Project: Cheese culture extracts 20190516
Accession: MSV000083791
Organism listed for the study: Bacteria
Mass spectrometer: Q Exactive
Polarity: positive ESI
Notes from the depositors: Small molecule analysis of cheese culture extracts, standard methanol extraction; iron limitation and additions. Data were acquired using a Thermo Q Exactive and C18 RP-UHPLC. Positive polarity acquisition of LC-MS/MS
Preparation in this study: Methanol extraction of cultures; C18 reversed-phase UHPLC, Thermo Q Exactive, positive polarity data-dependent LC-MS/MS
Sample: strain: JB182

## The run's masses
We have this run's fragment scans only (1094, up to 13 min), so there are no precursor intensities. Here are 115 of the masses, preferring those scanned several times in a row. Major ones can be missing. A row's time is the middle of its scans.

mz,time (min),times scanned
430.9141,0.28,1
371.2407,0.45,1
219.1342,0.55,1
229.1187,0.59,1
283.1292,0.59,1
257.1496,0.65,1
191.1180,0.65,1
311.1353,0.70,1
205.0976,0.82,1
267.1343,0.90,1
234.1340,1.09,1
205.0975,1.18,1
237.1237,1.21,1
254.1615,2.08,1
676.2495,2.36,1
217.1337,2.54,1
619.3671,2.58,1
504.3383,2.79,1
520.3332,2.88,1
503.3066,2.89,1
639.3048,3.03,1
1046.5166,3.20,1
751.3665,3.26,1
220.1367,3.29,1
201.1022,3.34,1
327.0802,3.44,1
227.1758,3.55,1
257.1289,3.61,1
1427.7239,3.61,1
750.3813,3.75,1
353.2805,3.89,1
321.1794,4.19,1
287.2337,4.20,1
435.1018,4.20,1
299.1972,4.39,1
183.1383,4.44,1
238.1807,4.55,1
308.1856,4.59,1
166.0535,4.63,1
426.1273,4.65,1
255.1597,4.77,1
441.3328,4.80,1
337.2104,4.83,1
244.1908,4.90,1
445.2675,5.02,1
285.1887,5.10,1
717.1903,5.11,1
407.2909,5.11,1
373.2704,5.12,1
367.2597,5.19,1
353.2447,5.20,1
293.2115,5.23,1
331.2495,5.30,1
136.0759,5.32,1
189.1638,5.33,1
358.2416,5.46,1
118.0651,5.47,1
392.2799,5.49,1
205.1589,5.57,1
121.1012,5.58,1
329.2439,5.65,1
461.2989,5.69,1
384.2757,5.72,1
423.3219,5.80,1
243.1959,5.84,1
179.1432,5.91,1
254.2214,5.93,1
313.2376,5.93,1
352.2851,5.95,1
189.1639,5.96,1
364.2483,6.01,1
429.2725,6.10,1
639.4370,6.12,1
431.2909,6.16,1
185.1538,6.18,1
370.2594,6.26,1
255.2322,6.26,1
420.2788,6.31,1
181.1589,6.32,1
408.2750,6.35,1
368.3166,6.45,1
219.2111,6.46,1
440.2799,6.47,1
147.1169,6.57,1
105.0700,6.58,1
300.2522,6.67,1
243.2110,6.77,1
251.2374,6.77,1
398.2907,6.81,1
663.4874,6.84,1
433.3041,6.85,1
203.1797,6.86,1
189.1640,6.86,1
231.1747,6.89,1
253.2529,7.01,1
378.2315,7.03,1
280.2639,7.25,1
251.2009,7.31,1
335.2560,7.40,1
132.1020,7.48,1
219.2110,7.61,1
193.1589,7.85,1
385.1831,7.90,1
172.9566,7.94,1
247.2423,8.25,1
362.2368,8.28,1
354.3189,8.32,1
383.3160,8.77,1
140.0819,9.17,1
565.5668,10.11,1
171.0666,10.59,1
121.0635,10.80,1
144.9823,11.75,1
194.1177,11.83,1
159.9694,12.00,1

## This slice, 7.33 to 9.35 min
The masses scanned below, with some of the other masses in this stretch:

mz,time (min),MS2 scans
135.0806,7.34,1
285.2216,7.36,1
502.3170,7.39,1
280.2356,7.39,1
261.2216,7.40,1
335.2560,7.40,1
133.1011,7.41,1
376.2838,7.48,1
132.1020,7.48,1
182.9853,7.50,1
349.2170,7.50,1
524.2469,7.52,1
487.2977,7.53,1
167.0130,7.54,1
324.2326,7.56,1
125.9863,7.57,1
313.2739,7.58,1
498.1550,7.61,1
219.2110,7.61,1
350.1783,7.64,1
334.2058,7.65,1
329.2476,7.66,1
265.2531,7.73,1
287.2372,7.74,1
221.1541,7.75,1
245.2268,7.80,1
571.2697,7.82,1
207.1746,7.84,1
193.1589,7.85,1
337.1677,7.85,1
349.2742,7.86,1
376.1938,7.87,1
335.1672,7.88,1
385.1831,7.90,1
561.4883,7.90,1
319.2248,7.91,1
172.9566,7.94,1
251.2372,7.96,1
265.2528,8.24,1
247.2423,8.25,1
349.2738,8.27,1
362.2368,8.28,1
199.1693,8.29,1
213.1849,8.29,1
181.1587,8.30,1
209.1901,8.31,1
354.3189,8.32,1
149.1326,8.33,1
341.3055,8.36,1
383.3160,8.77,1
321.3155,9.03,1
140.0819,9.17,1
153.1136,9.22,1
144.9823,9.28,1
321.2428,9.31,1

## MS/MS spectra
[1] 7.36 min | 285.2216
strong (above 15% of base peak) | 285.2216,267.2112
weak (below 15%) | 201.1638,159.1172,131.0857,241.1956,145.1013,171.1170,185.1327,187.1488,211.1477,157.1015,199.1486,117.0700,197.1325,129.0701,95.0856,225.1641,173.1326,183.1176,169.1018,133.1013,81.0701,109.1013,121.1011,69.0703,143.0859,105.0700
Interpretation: Ion formula C20H29O+; adduct and structure open. Class: Fatty Acyls.
Fragment ions:
- 69.0703 C5H9+
- 81.0701 C6H9+
- 95.0856 C7H11+
- 105.0700 C8H9+
- 109.1013 C8H13+
- 117.0700 C9H9+
- 121.1011 C9H13+
- 129.0701 C10H9+
- 131.0857 C10H11+
- 133.1013 C10H13+
- 143.0859 C11H11+
- 145.1013 C11H13+
- 157.1015 C12H13+
- 159.1172 C12H15+
- 169.1018 C13H13+
- 171.1170 C13H15+
- 173.1326 C13H17+
- 183.1176 C14H15+
- 185.1327 C14H17+
- 187.1488 C14H19+ (C6H10O lost)
- 197.1325 C15H17+ (C5H12O lost)
- 199.1486 C15H19+ (C5H10O lost)
- 201.1638 C15H21+ (C5H8O lost)
- 211.1477 C16H19+ (C4H10O lost)
- 225.1641 C17H21+ (C3H8O lost)
- 241.1956 C18H25+ (C2H4O lost)
- 267.2112 C20H27+ (H2O lost)
- 285.2216 C20H29O+ (precursor)

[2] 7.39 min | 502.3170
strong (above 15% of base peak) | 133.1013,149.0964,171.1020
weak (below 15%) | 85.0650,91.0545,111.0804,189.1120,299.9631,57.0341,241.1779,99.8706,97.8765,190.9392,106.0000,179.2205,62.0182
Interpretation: Level 3: C29H40O6 | [M+NH4]+ | CCCc1ccc(C2OC(C(O)CO)C3OC(c4ccc(CCC)cc4)OC(CCC)C3O2)cc1 or isomer. Belongs to Benzene and substituted derivatives.
Fragment ions:
- 85.0650 C5H9O+
- 91.0545 C7H7+
- 133.1013 C10H13+
- 149.0964 C10H13O+
- 171.1020 C9H15O3+
- 189.1120 C9H17O4+

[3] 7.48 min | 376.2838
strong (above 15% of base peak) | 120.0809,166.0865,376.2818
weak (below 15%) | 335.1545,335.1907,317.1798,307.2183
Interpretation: Low-mass fragments fit 120.0809 C8H10N+. Often a marker: 120.0809 (phenylalanine immonium); isomers are possible. No formula scored well. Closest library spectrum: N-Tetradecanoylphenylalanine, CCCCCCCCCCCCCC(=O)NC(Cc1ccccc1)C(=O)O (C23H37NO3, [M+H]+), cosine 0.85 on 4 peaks; too weak to name it.

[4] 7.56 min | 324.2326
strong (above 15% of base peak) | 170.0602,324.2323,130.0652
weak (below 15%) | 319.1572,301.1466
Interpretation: Ion formula C22H30NO+; adduct and structure open.
Fragment ions:
- 130.0652 C9H8N+
- 170.0602 C11H8NO+
- 324.2323 C22H30NO+ (precursor)

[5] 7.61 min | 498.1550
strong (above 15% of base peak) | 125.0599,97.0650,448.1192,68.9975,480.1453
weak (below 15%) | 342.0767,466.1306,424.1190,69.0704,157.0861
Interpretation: Best ion formula, uncertain: C29H24NO7+.
Fragment ions:
- 68.9975 C3HO2+
- 69.0704 C5H9+
- 97.0650 C6H9O+
- 125.0599 C7H9O2+
- 157.0861 C8H13O3+
- 342.0767 C21H12NO4+
- 424.1190 C26H18NO5+ (C3H6O2 lost)
- 448.1192 C28H18NO5+
- 466.1306 C28H20NO6+ (CH4O lost)
- 480.1453 C29H22NO6+ (H2O lost)

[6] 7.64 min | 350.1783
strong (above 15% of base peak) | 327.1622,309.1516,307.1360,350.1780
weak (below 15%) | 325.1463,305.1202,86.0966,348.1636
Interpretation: Neutral losses: C2H7N to 305.1202. Low-mass fragments fit 86.0966 C5H12N+. No formula scored well. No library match.

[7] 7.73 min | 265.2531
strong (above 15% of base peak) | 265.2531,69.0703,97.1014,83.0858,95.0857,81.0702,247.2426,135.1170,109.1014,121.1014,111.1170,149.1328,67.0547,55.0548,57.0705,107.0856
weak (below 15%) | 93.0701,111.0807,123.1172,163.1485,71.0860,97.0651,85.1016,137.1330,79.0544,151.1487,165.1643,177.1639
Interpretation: Ion formula C18H33O+; adduct and structure open. Class: Fatty Acyls.
Fragment ions:
- 55.0548 C4H7+
- 57.0705 C4H9+
- 67.0547 C5H7+
- 69.0703 C5H9+
- 71.0860 C5H11+
- 79.0544 C6H7+
- 81.0702 C6H9+
- 83.0858 C6H11+
- 85.1016 C6H13+
- 93.0701 C7H9+
- 95.0857 C7H11+
- 97.0651 C6H9O+
- 97.1014 C7H13+
- 107.0856 C8H11+
- 109.1014 C8H13+
- 111.0807 C7H11O+
- 111.1170 C8H15+
- 121.1014 C9H13+
- 123.1172 C9H15+
- 135.1170 C10H15+
- 137.1330 C10H17+
- 149.1328 C11H17+
- 151.1487 C11H19+
- 163.1485 C12H19+
- 165.1643 C12H21+
- 177.1639 C13H21+ (C5H12O lost)
- 247.2426 C18H31+ (H2O lost)
- 265.2531 C18H33O+ (precursor)

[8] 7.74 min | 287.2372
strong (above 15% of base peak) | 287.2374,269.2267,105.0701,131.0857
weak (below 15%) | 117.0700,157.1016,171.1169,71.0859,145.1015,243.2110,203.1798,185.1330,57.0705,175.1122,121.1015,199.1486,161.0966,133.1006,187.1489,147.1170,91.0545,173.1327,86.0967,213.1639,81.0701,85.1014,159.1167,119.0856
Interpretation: Lipid FA 20:4 (C20H32O2, [M+H-H2O]+), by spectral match. Class: fatty acid.
Fragment ions:
- 85.1014 C6H13+
- 91.0545 C7H7+
- 105.0701 C8H9+
- 117.0700 C9H9+
- 121.1015 C9H13+
- 131.0857 C10H11+
- 133.1006 C10H13+
- 145.1015 C11H13+
- 147.1170 C11H15+
- 157.1016 C12H13+
- 161.0966 C11H13O+
- 171.1169 C13H15+
- 173.1327 C13H17+
- 175.1122 C12H15O+
- 185.1330 C14H17+
- 187.1489 C14H19+
- 199.1486 C15H19+ (C5H12O lost)
- 203.1798 C15H23+ (C5H8O lost)
- 213.1639 C16H21+ (C4H10O lost)
- 243.2110 C18H27+ (C2H4O lost)
- 269.2267 C20H29+ (H2O lost)
- 287.2374 C20H31O+ (precursor)

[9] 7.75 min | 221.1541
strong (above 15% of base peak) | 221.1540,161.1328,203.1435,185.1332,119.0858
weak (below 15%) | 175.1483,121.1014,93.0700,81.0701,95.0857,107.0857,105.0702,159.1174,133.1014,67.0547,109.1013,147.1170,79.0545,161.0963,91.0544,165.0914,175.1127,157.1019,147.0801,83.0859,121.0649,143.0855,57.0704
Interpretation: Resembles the [M+H-H2O]+ spectrum of 5-(6-Methyl-6-hydroxyheptyl)furan-2(5H)-one (CC(C)(O)CCCCCC1C=CC(=O)O1, m/z 195.1380); the precursor differs by +C2H2. That gives C14H21O2+. Suggests C2H2 more (two carbons and a double bond). Treat the relationship as a lead only.
Fragment ions:
- 57.0704 C4H9+
- 67.0547 C5H7+
- 79.0545 C6H7+
- 81.0701 C6H9+
- 83.0859 C6H11+
- 91.0544 C7H7+
- 93.0700 C7H9+
- 95.0857 C7H11+
- 105.0702 C8H9+
- 107.0857 C8H11+
- 109.1013 C8H13+
- 119.0858 C9H11+
- 121.0649 C8H9O+
- 121.1014 C9H13+
- 133.1014 C10H13+ (C4H8O2 lost)
- 143.0855 C11H11+
- 147.0801 C10H11O+ (C4H10O lost)
- 147.1170 C11H15+ (C3H6O2 lost)
- 157.1019 C12H13+
- 159.1174 C12H15+ (C2H6O2 lost)
- 161.0963 C11H13O+ (C3H8O lost)
- 161.1328 C12H17+ (C2H4O2 lost)
- 165.0914 C10H13O2+ (C4H8 lost)
- 175.1483 C13H19+ (CH2O2 lost)
- 185.1332 C14H17+ (2 H2O lost)
- 203.1435 C14H19O+ (H2O lost)
- 221.1540 C14H21O2+ (precursor)

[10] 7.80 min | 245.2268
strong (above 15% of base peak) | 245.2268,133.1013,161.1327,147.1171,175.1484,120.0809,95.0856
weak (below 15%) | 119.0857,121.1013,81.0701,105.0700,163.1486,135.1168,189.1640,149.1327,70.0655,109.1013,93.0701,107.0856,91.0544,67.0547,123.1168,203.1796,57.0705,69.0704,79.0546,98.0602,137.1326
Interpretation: Neutral losses: C3H6 to 203.1796, C4H8 to 189.1640. Low-mass fragments fit 163.1486 C12H19+, 161.1327 C12H17+, 149.1327 C11H17+, 147.1171 C11H15+, 137.1326 C10H17+, 135.1168 C10H15+, 133.1013 C10H13+, 123.1168 C9H15+, 121.1013 C9H13+, 119.0857 C9H11+, 109.1013 C8H13+, 107.0856 C8H11+, 105.0700 C8H9+, 95.0856 C7H11+, 93.0701 C7H9+, 91.0544 C7H7+, 81.0701 C6H9+, 79.0546 C6H7+, 69.0704 C5H9+, 67.0547 C5H7+. Often a marker: 91.0544 (benzyl or tropylium); isomers are possible. No formula scored well. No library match.

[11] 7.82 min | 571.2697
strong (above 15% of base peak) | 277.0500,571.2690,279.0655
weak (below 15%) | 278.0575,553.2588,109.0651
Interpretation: Level 4: C35H39O7+.
Fragment ions:
- 109.0651 C7H9O+
- 277.0500 C17H9O4+
- 278.0575 C17H10O4+•
- 279.0655 C17H11O4+
- 553.2588 C35H37O6+ (H2O lost)
- 571.2690 C35H39O7+ (precursor)

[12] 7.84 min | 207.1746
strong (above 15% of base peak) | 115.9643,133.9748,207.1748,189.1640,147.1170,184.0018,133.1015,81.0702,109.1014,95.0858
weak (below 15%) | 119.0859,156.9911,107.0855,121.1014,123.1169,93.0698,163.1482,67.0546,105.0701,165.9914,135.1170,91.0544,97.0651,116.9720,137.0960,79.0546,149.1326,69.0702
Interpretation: Likely formula C14H22O ([M+H]+, ion C14H23O+).
Fragment ions:
- 67.0546 C5H7+
- 69.0702 C5H9+
- 79.0546 C6H7+
- 81.0702 C6H9+
- 91.0544 C7H7+
- 93.0698 C7H9+
- 95.0858 C7H11+
- 97.0651 C6H9O+
- 105.0701 C8H9+
- 107.0855 C8H11+
- 109.1014 C8H13+ (C6H10O lost)
- 119.0859 C9H11+ (C5H12O lost)
- 121.1014 C9H13+ (C5H10O lost)
- 123.1169 C9H15+ (C5H8O lost)
- 133.1015 C10H13+ (C4H10O lost)
- 135.1170 C10H15+ (C4H8O lost)
- 137.0960 C9H13O+ (C5H10 lost)
- 147.1170 C11H15+ (C3H8O lost)
- 149.1326 C11H17+ (C3H6O lost)
- 163.1482 C12H19+ (C2H4O lost)
- 189.1640 C14H21+ (H2O lost)
- 207.1748 C14H23O+ (precursor)

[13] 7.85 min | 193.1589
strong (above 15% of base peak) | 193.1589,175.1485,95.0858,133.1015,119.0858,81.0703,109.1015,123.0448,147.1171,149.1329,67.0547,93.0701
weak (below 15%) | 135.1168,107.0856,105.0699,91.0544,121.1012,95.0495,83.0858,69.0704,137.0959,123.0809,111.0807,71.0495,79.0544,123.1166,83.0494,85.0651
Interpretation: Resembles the [M+H-2H2O]+ spectrum of 12-Hydroxy lauric acid (O=C(O)CCCCCCCCCCCO, m/z 181.1587); the precursor differs by +C. Ion formula C13H21O+.
Fragment ions:
- 67.0547 C5H7+
- 69.0704 C5H9+
- 71.0495 C4H7O+
- 79.0544 C6H7+
- 81.0703 C6H9+
- 83.0494 C5H7O+
- 83.0858 C6H11+
- 85.0651 C5H9O+
- 91.0544 C7H7+
- 93.0701 C7H9+
- 95.0495 C6H7O+ (C7H14 lost)
- 95.0858 C7H11+ (C6H10O lost)
- 105.0699 C8H9+ (C5H12O lost)
- 107.0856 C8H11+ (C5H10O lost)
- 109.1015 C8H13+ (C5H8O lost)
- 111.0807 C7H11O+ (C6H10 lost)
- 119.0858 C9H11+ (C4H10O lost)
- 121.1012 C9H13+ (C4H8O lost)
- 123.0809 C8H11O+ (C5H10 lost)
- 123.1166 C9H15+ (C4H6O lost)
- 133.1015 C10H13+ (C3H8O lost)
- 135.1168 C10H15+ (C3H6O lost)
- 137.0959 C9H13O+ (C4H8 lost)
- 147.1171 C11H15+ (C2H6O lost)
- 149.1329 C11H17+ (C2H4O lost)
- 175.1485 C13H19+ (H2O lost)
- 193.1589 C13H21O+ (precursor)

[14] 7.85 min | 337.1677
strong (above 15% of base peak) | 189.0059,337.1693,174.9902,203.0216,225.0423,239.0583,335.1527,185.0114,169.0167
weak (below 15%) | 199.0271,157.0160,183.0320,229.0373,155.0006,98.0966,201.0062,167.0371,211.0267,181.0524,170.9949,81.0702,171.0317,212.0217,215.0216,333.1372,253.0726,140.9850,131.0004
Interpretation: Reads as metal adduct ion.

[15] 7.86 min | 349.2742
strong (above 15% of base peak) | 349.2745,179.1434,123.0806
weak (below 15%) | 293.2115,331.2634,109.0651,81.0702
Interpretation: Likely formula C22H36O3 ([M+H]+, ion C22H37O3+).
Fragment ions:
- 81.0702 C6H9+
- 109.0651 C7H9O+
- 123.0806 C8H11O+
- 179.1434 C12H19O+
- 293.2115 C18H29O3+ (C4H8 lost)
- 331.2634 C22H35O2+ (H2O lost)
- 349.2745 C22H37O3+ (precursor)
Ranked candidates for C22H36O3 [M+H]+:
- 12,15-Epoxy-13,14-dimethyleicosa-10,12,14-trienoic acid, CCCCCc1oc(C=CCCCCCCCCC(=O)O)c(C)c1C: 0.20
- not listed: 0.80

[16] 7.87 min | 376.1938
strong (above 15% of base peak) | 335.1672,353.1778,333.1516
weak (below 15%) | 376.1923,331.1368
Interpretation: Tentative formulas, best first: C21H30NO3S+, score 0.12. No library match.

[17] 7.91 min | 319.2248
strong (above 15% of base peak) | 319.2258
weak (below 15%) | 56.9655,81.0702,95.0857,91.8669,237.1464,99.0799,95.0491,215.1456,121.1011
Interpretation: Ion formula C18H32NaO3+; adduct and structure open. Another ion of the same compound would help confirm this.
Fragment ions:
- 81.0702 C6H9+
- 95.0491 C6H7O+
- 95.0857 C7H11+
- 99.0799 C6H11O+
- 121.1011 C9H13+
- 237.1464 C12H22NaO3+ (C6H10 lost)
- 319.2258 C18H32NaO3+ (precursor)

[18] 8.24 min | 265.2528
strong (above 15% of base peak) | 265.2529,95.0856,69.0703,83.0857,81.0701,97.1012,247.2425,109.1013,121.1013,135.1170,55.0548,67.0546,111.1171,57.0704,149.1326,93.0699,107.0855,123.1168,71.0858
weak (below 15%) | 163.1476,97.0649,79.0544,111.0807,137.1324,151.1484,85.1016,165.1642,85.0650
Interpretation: [M+H-H2O]+ of FA 18:1, C18H34O2; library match, given at the level the spectrum supports. The chain is known only by its carbons and double bonds. Class: fatty acid.
Fragment ions:
- 55.0548 C4H7+
- 57.0704 C4H9+
- 67.0546 C5H7+
- 69.0703 C5H9+
- 71.0858 C5H11+
- 79.0544 C6H7+
- 81.0701 C6H9+
- 83.0857 C6H11+
- 85.0650 C5H9O+
- 85.1016 C6H13+
- 93.0699 C7H9+
- 95.0856 C7H11+
- 97.0649 C6H9O+
- 97.1012 C7H13+
- 107.0855 C8H11+
- 109.1013 C8H13+
- 111.0807 C7H11O+
- 111.1171 C8H15+
- 121.1013 C9H13+
- 123.1168 C9H15+
- 135.1170 C10H15+
- 137.1324 C10H17+
- 149.1326 C11H17+
- 151.1484 C11H19+
- 163.1476 C12H19+
- 165.1642 C12H21+
- 247.2425 C18H31+ (H2O lost)
- 265.2529 C18H33O+ (precursor)

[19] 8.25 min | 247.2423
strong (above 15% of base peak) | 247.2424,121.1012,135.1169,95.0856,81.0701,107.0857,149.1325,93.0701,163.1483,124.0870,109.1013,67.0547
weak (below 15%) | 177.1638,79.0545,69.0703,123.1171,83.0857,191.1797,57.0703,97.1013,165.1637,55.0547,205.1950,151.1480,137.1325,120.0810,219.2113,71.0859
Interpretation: Elutes with scan 18, and together they fit one molecule, C18H34O2, as [M+H-H2O]+ there and [M+H-2H2O]+ here. That would make the ion C18H31+.
Fragment ions:
- 55.0547 C4H7+
- 57.0703 C4H9+
- 67.0547 C5H7+
- 69.0703 C5H9+
- 71.0859 C5H11+
- 79.0545 C6H7+
- 81.0701 C6H9+
- 83.0857 C6H11+
- 93.0701 C7H9+
- 95.0856 C7H11+
- 97.1013 C7H13+
- 107.0857 C8H11+
- 109.1013 C8H13+
- 121.1012 C9H13+
- 123.1171 C9H15+
- 135.1169 C10H15+
- 137.1325 C10H17+
- 149.1325 C11H17+ (C7H14 lost)
- 151.1480 C11H19+ (C7H12 lost)
- 163.1483 C12H19+ (C6H12 lost)
- 165.1637 C12H21+ (C6H10 lost)
- 177.1638 C13H21+ (C5H10 lost)
- 191.1797 C14H23+ (C4H8 lost)
- 205.1950 C15H25+ (C3H6 lost)
- 219.2113 C16H27+ (C2H4 lost)
- 247.2424 C18H31+ (precursor)

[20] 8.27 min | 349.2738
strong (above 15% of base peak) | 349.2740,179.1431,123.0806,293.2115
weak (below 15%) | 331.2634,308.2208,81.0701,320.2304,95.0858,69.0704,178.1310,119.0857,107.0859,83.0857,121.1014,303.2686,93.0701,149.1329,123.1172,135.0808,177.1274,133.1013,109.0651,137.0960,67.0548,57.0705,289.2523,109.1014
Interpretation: Ion formula C22H37O3+; adduct and structure open.
Fragment ions:
- 57.0705 C4H9+
- 67.0548 C5H7+
- 69.0704 C5H9+
- 81.0701 C6H9+
- 83.0857 C6H11+
- 93.0701 C7H9+
- 95.0858 C7H11+
- 107.0859 C8H11+
- 109.0651 C7H9O+
- 109.1014 C8H13+
- 119.0857 C9H11+
- 121.1014 C9H13+
- 123.0806 C8H11O+
- 123.1172 C9H15+
- 133.1013 C10H13+
- 135.0808 C9H11O+
- 137.0960 C9H13O+
- 149.1329 C11H17+
- 177.1274 C12H17O+
- 179.1431 C12H19O+
- 289.2523 C20H33O+ (C2H4O2 lost)
- 293.2115 C18H29O3+ (C4H8 lost)
- 303.2686 C21H35O+ (CH2O2 lost)
- 331.2634 C22H35O2+ (H2O lost)
- 349.2740 C22H37O3+ (precursor)

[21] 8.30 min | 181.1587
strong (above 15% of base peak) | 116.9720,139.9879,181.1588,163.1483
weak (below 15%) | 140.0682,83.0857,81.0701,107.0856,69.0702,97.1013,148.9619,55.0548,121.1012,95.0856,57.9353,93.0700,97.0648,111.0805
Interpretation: Ion formula C12H21O+; adduct and structure open. Much of the strong signal is not assigned to this ion.

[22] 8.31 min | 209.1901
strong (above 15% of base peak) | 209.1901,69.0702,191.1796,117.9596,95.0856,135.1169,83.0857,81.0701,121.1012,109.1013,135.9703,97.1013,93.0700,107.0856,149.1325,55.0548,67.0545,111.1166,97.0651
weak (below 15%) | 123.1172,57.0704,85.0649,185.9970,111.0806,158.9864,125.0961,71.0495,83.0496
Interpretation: Tentatively the lipid FA 14:1 (C14H26O2, [M+H-H2O]+).
Fragment ions:
- 55.0548 C4H7+
- 57.0704 C4H9+
- 67.0545 C5H7+
- 69.0702 C5H9+
- 71.0495 C4H7O+
- 81.0701 C6H9+
- 83.0496 C5H7O+
- 83.0857 C6H11+
- 85.0649 C5H9O+
- 93.0700 C7H9+
- 95.0856 C7H11+
- 97.0651 C6H9O+
- 97.1013 C7H13+
- 107.0856 C8H11+
- 109.1013 C8H13+
- 111.0806 C7H11O+ (C7H14 lost)
- 111.1166 C8H15+ (C6H10O lost)
- 121.1012 C9H13+ (C5H12O lost)
- 123.1172 C9H15+ (C5H10O lost)
- 125.0961 C8H13O+ (C6H12 lost)
- 135.1169 C10H15+ (C4H10O lost)
- 149.1325 C11H17+ (C3H8O lost)
- 191.1796 C14H23+ (H2O lost)
- 209.1901 C14H25O+ (precursor)

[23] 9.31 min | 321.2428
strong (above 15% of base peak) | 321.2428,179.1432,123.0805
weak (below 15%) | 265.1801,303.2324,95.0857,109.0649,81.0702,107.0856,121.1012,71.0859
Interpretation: Tentatively the lipid FA 20:4;O (C20H32O3, [M+H]+).
Fragment ions:
- 71.0859 C5H11+
- 81.0702 C6H9+
- 95.0857 C7H11+
- 107.0856 C8H11+
- 109.0649 C7H9O+
- 121.1012 C9H13+
- 123.0805 C8H11O+
- 179.1432 C12H19O+
- 265.1801 C16H25O3+ (C4H8 lost)
- 303.2324 C20H31O2+ (H2O lost)
- 321.2428 C20H33O3+ (precursor)

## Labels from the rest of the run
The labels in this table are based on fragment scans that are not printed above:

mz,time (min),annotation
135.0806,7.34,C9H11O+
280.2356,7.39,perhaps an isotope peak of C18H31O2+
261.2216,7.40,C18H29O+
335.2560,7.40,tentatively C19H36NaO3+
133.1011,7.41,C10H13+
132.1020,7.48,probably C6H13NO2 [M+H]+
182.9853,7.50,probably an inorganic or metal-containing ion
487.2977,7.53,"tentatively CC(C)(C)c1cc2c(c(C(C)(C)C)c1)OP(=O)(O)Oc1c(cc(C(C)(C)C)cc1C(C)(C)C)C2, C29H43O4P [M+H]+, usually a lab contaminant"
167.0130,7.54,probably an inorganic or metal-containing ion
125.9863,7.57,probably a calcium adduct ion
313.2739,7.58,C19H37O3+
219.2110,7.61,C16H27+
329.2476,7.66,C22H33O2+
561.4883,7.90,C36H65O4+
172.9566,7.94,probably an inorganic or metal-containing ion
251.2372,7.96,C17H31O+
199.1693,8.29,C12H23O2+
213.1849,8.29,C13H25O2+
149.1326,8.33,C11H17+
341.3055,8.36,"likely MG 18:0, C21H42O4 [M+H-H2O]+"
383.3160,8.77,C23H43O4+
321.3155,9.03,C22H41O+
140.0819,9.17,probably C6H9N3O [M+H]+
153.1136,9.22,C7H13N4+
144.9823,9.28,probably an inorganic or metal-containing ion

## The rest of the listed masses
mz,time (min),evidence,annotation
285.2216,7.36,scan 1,C20H29O+
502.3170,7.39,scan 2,"tentatively CCCc1ccc(C2OC(C(O)CO)C3OC(c4ccc(CCC)cc4)OC(CCC)C3O2)cc1 or an isomer, C29H40O6 [M+NH4]+"
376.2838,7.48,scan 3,unlabelled
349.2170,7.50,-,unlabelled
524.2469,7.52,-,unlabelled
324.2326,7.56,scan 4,C22H30NO+
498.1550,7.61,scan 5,tentatively C29H24NO7+
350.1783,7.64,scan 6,unlabelled
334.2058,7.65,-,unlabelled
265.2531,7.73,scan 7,C18H33O+
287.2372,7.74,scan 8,"putatively FA 20:4, C20H32O2 [M+H-H2O]+"
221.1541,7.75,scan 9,C14H21O2+
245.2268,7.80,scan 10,unlabelled
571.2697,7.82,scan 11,C35H39O7+
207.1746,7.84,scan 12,probably C14H22O [M+H]+
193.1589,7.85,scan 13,C13H21O+
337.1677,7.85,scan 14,probably a metal adduct ion
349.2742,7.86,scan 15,probably C22H36O3 [M+H]+
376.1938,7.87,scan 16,unlabelled
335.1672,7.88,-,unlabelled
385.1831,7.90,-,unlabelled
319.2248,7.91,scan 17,probably C18H32NaO3+
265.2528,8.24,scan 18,"putatively FA 18:1, C18H34O2 [M+H-H2O]+"
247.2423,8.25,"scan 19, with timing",probably [M+H-2H2O]+ of the molecule that gives 265.2528 (putatively FA 18:1)
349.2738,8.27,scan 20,C22H37O3+
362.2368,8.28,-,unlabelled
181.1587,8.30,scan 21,probably C12H21O+ (the spectrum may be mixed)
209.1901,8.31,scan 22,"tentatively FA 14:1, C14H26O2 [M+H-H2O]+"
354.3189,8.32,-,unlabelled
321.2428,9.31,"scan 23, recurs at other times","tentatively FA 20:4;O, C20H32O3 [M+H]+ (perhaps background, or a peak's tail)"

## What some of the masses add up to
- At 8.24 min, 2 masses probably come from one molecule, putatively FA 18:1 (C18H34O2): 265.2528 [M+H-H2O]+ and 247.2423 [M+H-2H2O]+.